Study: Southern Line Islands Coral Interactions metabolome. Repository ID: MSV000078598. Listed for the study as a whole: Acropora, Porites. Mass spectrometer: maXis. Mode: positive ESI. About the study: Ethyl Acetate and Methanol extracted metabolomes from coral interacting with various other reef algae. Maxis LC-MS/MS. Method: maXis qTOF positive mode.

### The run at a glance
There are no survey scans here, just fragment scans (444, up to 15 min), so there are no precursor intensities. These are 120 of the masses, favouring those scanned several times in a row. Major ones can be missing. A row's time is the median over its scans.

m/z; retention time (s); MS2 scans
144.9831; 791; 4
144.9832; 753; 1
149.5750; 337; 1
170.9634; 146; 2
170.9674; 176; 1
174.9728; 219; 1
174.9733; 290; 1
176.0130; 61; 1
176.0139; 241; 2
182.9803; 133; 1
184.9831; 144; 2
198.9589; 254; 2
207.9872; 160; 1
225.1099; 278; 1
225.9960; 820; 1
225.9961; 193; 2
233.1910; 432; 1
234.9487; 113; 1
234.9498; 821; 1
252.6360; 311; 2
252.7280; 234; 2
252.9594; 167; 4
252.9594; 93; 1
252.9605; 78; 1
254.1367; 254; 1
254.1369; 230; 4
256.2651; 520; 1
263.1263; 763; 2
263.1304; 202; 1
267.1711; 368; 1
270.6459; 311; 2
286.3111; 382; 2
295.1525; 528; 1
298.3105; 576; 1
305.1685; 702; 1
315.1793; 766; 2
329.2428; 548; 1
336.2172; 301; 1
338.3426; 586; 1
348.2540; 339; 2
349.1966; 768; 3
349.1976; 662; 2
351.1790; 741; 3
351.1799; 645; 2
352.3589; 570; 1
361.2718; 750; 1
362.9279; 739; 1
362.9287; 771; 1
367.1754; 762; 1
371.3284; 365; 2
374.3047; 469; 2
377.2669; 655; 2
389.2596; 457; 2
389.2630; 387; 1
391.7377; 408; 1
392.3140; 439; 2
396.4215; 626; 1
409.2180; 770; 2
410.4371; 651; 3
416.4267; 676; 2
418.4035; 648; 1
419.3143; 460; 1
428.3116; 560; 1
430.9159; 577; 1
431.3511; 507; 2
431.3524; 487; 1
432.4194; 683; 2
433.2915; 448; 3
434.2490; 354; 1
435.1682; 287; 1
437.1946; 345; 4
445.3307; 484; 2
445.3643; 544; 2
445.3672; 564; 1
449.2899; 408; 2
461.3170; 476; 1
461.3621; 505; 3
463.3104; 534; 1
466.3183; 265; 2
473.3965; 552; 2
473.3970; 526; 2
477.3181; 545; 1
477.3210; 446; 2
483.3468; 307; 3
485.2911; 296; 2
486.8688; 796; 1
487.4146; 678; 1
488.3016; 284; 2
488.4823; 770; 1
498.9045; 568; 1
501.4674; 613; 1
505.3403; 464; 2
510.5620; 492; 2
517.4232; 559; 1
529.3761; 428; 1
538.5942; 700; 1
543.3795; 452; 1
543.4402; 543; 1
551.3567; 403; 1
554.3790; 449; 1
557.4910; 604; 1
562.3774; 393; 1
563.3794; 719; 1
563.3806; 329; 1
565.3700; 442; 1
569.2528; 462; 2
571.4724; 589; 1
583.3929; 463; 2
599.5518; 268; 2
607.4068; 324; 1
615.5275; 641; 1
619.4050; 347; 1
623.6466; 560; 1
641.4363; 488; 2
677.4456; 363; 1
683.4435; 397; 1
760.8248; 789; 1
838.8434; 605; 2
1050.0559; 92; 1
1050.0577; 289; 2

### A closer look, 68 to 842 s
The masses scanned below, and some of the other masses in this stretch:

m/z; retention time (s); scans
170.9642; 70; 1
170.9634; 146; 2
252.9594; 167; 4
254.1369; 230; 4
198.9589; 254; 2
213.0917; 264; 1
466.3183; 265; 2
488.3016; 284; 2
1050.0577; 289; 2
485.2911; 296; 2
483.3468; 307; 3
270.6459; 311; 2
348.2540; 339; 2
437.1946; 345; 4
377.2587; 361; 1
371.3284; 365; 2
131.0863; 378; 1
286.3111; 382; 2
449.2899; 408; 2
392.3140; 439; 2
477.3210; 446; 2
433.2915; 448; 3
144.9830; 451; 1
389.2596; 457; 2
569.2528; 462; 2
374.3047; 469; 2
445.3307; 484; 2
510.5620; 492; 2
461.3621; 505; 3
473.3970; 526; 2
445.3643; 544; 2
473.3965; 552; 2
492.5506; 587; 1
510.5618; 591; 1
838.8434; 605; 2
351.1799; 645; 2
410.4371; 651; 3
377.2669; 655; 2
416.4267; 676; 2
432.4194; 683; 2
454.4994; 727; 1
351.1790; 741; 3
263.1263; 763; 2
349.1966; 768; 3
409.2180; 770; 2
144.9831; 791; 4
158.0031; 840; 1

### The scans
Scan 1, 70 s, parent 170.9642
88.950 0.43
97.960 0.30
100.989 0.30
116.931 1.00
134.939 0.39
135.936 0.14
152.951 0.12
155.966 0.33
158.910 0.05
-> Likely inorganic or metal-containing ion. A better scan would help confirm this. Confidence 0.77.

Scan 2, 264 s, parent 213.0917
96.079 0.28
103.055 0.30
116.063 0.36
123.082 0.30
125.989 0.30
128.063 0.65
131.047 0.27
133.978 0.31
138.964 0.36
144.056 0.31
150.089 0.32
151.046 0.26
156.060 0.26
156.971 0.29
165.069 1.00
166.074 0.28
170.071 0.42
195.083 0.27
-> Tentative composition C14H13O2+. Much of the strong signal is not assigned to this ion.

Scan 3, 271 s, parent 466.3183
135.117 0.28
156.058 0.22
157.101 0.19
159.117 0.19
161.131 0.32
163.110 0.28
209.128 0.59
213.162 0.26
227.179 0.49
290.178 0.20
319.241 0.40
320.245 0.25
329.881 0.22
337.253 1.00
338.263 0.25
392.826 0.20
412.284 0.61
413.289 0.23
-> Tentative composition C26H44NO6+. Confidence 0.84. Class: Steroids and steroid derivatives.
Assigned peaks: 412.284 = C26H38NO3+ (3 H2O lost); 337.253 = C24H33O+; 320.245 = C16H34NO5+ (C10H10O lost); 319.241 = C24H31+; 290.178 = C17H24NO3+ (C9H20O3 lost); 227.179 = C17H23+; 213.162 = C16H21+; 163.110 = C11H15O+; 161.131 = C12H17+; 159.117 = C12H15+; 157.101 = C12H13+; 135.117 = C10H15+

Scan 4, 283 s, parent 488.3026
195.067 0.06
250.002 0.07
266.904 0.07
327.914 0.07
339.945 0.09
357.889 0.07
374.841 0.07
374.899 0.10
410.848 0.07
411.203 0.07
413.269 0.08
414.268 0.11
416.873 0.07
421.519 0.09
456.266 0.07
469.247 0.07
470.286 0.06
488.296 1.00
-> Tentative composition C26H43NNaO6+. Another ion of the same compound would help confirm this.

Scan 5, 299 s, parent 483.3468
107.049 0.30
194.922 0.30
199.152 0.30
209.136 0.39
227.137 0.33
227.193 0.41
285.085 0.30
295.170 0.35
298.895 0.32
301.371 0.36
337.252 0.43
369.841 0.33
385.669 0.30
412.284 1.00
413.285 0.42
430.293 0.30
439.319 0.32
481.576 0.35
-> Tentatively glycocholic acid, CC(CCC(=O)NCC(=O)O)C1CCC2C3C(O)CC4CC(O)CCC4(C)C3CC(O)C12C or a related isomer (C26H43NO6, [M+NH4]+). Much of the strong signal is not assigned to this ion.

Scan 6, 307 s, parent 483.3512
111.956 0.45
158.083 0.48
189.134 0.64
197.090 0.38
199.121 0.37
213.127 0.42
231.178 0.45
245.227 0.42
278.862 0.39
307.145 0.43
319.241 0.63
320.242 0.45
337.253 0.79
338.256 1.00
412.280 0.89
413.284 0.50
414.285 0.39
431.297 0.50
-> Tentatively glycocholic acid, CC(CCC(=O)NCC(=O)O)C1CCC2C3C(O)CC4CC(O)CCC4(C)C3CC(O)C12C or a related isomer (C26H43NO6, [M+NH4]+). A better scan would help confirm this. Confidence 0.62.
Assigned peaks: 414.285 = C22H40NO6+ (C4H7N lost); 413.284 = C25H37N2O3+; 337.253 = C24H33O+; 320.242 = C16H34NO5+ (C10H13NO lost); 245.227 = C18H29+; 213.127 = C15H17O+; 199.121 = C13H15N2+; 197.090 = C9H13N2O3+

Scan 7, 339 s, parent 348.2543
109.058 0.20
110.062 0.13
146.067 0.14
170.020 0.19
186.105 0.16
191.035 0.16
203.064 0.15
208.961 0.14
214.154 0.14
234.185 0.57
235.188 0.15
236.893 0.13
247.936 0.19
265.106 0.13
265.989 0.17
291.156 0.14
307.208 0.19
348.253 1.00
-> Tentative composition C21H34NO3+. Much of the strong signal is not assigned to this ion.

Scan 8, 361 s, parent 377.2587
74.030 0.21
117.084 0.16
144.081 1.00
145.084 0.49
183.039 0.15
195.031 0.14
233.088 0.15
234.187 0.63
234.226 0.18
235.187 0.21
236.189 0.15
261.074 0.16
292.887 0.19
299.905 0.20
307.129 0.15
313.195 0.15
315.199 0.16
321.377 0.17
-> Tentative composition C25H33N2O+. Much of the strong signal is not assigned to this ion.

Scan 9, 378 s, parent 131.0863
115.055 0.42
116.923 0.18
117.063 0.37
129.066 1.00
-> Tentative composition C10H11+. A better scan would help confirm this. Much of the strong signal is not assigned to this ion.

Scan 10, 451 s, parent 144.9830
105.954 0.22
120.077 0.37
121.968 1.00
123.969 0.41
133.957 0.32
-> Likely inorganic or metal-containing ion. A better scan would help confirm this. Confidence 0.51.

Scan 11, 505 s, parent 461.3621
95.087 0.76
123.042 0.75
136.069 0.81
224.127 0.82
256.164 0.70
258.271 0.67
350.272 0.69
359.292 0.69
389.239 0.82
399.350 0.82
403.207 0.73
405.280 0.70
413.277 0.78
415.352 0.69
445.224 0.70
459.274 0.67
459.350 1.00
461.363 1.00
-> Tentative composition C29H49O4+. Much of the strong signal is not assigned to this ion.

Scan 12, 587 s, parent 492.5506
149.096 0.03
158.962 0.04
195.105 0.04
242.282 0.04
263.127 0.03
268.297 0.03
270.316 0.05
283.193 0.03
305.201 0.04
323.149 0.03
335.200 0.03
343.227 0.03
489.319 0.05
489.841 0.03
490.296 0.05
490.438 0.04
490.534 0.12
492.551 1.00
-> Tentative composition C34H70N+. Another ion of the same compound would help confirm this.

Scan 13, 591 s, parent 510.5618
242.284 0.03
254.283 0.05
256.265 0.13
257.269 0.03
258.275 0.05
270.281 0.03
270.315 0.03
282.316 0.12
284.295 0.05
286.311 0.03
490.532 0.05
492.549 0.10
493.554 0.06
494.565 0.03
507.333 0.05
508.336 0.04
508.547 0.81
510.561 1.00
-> Composition C34H72NO+; not identified further.

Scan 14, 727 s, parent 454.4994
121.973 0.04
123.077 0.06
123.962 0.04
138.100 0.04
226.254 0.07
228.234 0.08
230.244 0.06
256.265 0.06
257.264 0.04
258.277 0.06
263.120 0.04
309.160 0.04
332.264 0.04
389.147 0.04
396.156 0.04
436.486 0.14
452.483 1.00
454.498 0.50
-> Tentative composition C30H64NO+.

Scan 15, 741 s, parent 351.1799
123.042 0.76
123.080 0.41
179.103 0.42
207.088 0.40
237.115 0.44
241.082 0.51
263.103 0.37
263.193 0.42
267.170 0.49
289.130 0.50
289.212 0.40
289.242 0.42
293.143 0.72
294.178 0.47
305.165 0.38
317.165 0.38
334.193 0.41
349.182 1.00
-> Tentative composition C17H28NaO6+. This spectrum alone may not be enough to confirm it. Much of the strong signal is not assigned to this ion.

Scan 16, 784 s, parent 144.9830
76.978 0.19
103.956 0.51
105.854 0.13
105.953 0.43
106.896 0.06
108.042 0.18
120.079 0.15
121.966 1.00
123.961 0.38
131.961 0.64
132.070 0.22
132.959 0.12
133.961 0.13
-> Likely inorganic or metal-containing ion. Confidence 0.80.

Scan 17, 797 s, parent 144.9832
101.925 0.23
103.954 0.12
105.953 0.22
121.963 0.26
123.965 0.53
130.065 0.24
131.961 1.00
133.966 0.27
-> Likely inorganic or metal-containing ion. A better scan would help confirm this. Confidence 0.62.

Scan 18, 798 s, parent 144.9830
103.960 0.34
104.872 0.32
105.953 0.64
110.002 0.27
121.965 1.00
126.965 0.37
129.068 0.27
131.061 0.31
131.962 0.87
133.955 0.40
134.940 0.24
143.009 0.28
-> Likely inorganic or metal-containing ion. A better scan would help confirm this. Confidence 0.56.

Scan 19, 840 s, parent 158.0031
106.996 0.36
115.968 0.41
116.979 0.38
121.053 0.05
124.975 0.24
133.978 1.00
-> Likely inorganic or metal-containing ion. Confidence 0.80.

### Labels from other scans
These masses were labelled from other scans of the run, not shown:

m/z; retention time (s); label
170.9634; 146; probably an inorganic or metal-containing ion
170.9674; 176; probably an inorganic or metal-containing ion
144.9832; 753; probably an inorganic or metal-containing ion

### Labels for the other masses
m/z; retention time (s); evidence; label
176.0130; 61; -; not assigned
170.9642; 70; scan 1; probably an inorganic or metal-containing ion
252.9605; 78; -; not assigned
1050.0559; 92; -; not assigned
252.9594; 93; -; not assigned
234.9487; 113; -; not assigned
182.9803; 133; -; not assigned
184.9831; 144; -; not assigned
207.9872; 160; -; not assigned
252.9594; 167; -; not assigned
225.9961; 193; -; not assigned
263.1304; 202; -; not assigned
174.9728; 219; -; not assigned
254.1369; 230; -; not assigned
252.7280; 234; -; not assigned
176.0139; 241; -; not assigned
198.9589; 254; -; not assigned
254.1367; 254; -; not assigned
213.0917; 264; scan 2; tentatively C14H13O2+ (the spectrum may be mixed)
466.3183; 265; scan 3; tentatively C26H44NO6+
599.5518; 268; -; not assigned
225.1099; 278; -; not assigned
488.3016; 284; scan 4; tentatively C26H43NNaO6+
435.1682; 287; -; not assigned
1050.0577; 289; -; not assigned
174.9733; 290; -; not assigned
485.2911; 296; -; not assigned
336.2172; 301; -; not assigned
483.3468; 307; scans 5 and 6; tentatively glycocholic acid or an isomer, C26H43NO6 [M+NH4]+ (the spectrum may be mixed)
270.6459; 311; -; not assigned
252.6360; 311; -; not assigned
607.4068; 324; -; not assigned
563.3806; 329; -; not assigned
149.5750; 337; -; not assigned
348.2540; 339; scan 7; tentatively C21H34NO3+ (the spectrum may be mixed)
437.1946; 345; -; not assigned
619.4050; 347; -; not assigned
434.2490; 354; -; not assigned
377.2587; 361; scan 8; tentatively C25H33N2O+ (the spectrum may be mixed)
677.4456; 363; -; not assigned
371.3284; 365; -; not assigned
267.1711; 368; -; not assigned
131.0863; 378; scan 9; tentatively C10H11+ (the spectrum may be mixed)
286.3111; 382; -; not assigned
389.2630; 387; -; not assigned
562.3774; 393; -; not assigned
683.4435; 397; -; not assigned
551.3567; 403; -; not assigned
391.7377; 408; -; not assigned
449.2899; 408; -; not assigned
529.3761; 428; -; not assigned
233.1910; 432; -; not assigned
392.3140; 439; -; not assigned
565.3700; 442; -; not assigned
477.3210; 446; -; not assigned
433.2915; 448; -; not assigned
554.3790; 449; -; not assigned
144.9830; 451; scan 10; probably an inorganic or metal-containing ion
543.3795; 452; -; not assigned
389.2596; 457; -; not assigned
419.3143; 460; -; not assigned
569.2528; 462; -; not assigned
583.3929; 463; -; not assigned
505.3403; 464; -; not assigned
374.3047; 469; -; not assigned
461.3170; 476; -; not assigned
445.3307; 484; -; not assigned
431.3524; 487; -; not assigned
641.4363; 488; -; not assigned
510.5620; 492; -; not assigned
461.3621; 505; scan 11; tentatively C29H49O4+ (the spectrum may be mixed)
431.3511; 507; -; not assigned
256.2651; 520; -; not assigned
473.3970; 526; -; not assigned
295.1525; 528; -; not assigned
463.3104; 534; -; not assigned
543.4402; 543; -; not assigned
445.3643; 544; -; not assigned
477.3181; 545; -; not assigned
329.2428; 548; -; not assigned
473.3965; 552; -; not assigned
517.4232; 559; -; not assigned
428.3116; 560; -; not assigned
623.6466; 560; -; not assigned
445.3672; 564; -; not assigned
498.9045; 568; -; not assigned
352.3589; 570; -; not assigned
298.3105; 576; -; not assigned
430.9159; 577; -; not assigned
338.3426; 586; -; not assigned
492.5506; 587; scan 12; tentatively C34H70N+
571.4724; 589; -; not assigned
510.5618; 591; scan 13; probably C34H72NO+
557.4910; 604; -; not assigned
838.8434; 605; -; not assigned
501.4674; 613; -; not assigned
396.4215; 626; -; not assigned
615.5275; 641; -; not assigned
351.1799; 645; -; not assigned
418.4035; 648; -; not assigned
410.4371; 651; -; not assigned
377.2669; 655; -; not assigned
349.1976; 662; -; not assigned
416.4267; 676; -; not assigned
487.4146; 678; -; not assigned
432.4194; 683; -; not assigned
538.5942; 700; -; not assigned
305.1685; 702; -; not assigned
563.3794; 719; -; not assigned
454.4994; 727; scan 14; tentatively C30H64NO+
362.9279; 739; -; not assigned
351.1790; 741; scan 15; tentatively C17H28NaO6+ (the spectrum may be mixed)
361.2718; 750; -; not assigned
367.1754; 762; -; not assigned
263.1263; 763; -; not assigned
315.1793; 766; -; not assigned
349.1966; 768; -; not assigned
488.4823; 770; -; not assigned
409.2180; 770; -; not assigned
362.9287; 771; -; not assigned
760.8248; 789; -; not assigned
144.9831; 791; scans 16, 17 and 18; probably an inorganic or metal-containing ion
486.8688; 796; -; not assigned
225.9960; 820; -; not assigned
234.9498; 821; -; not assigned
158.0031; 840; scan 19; probably an inorganic or metal-containing ion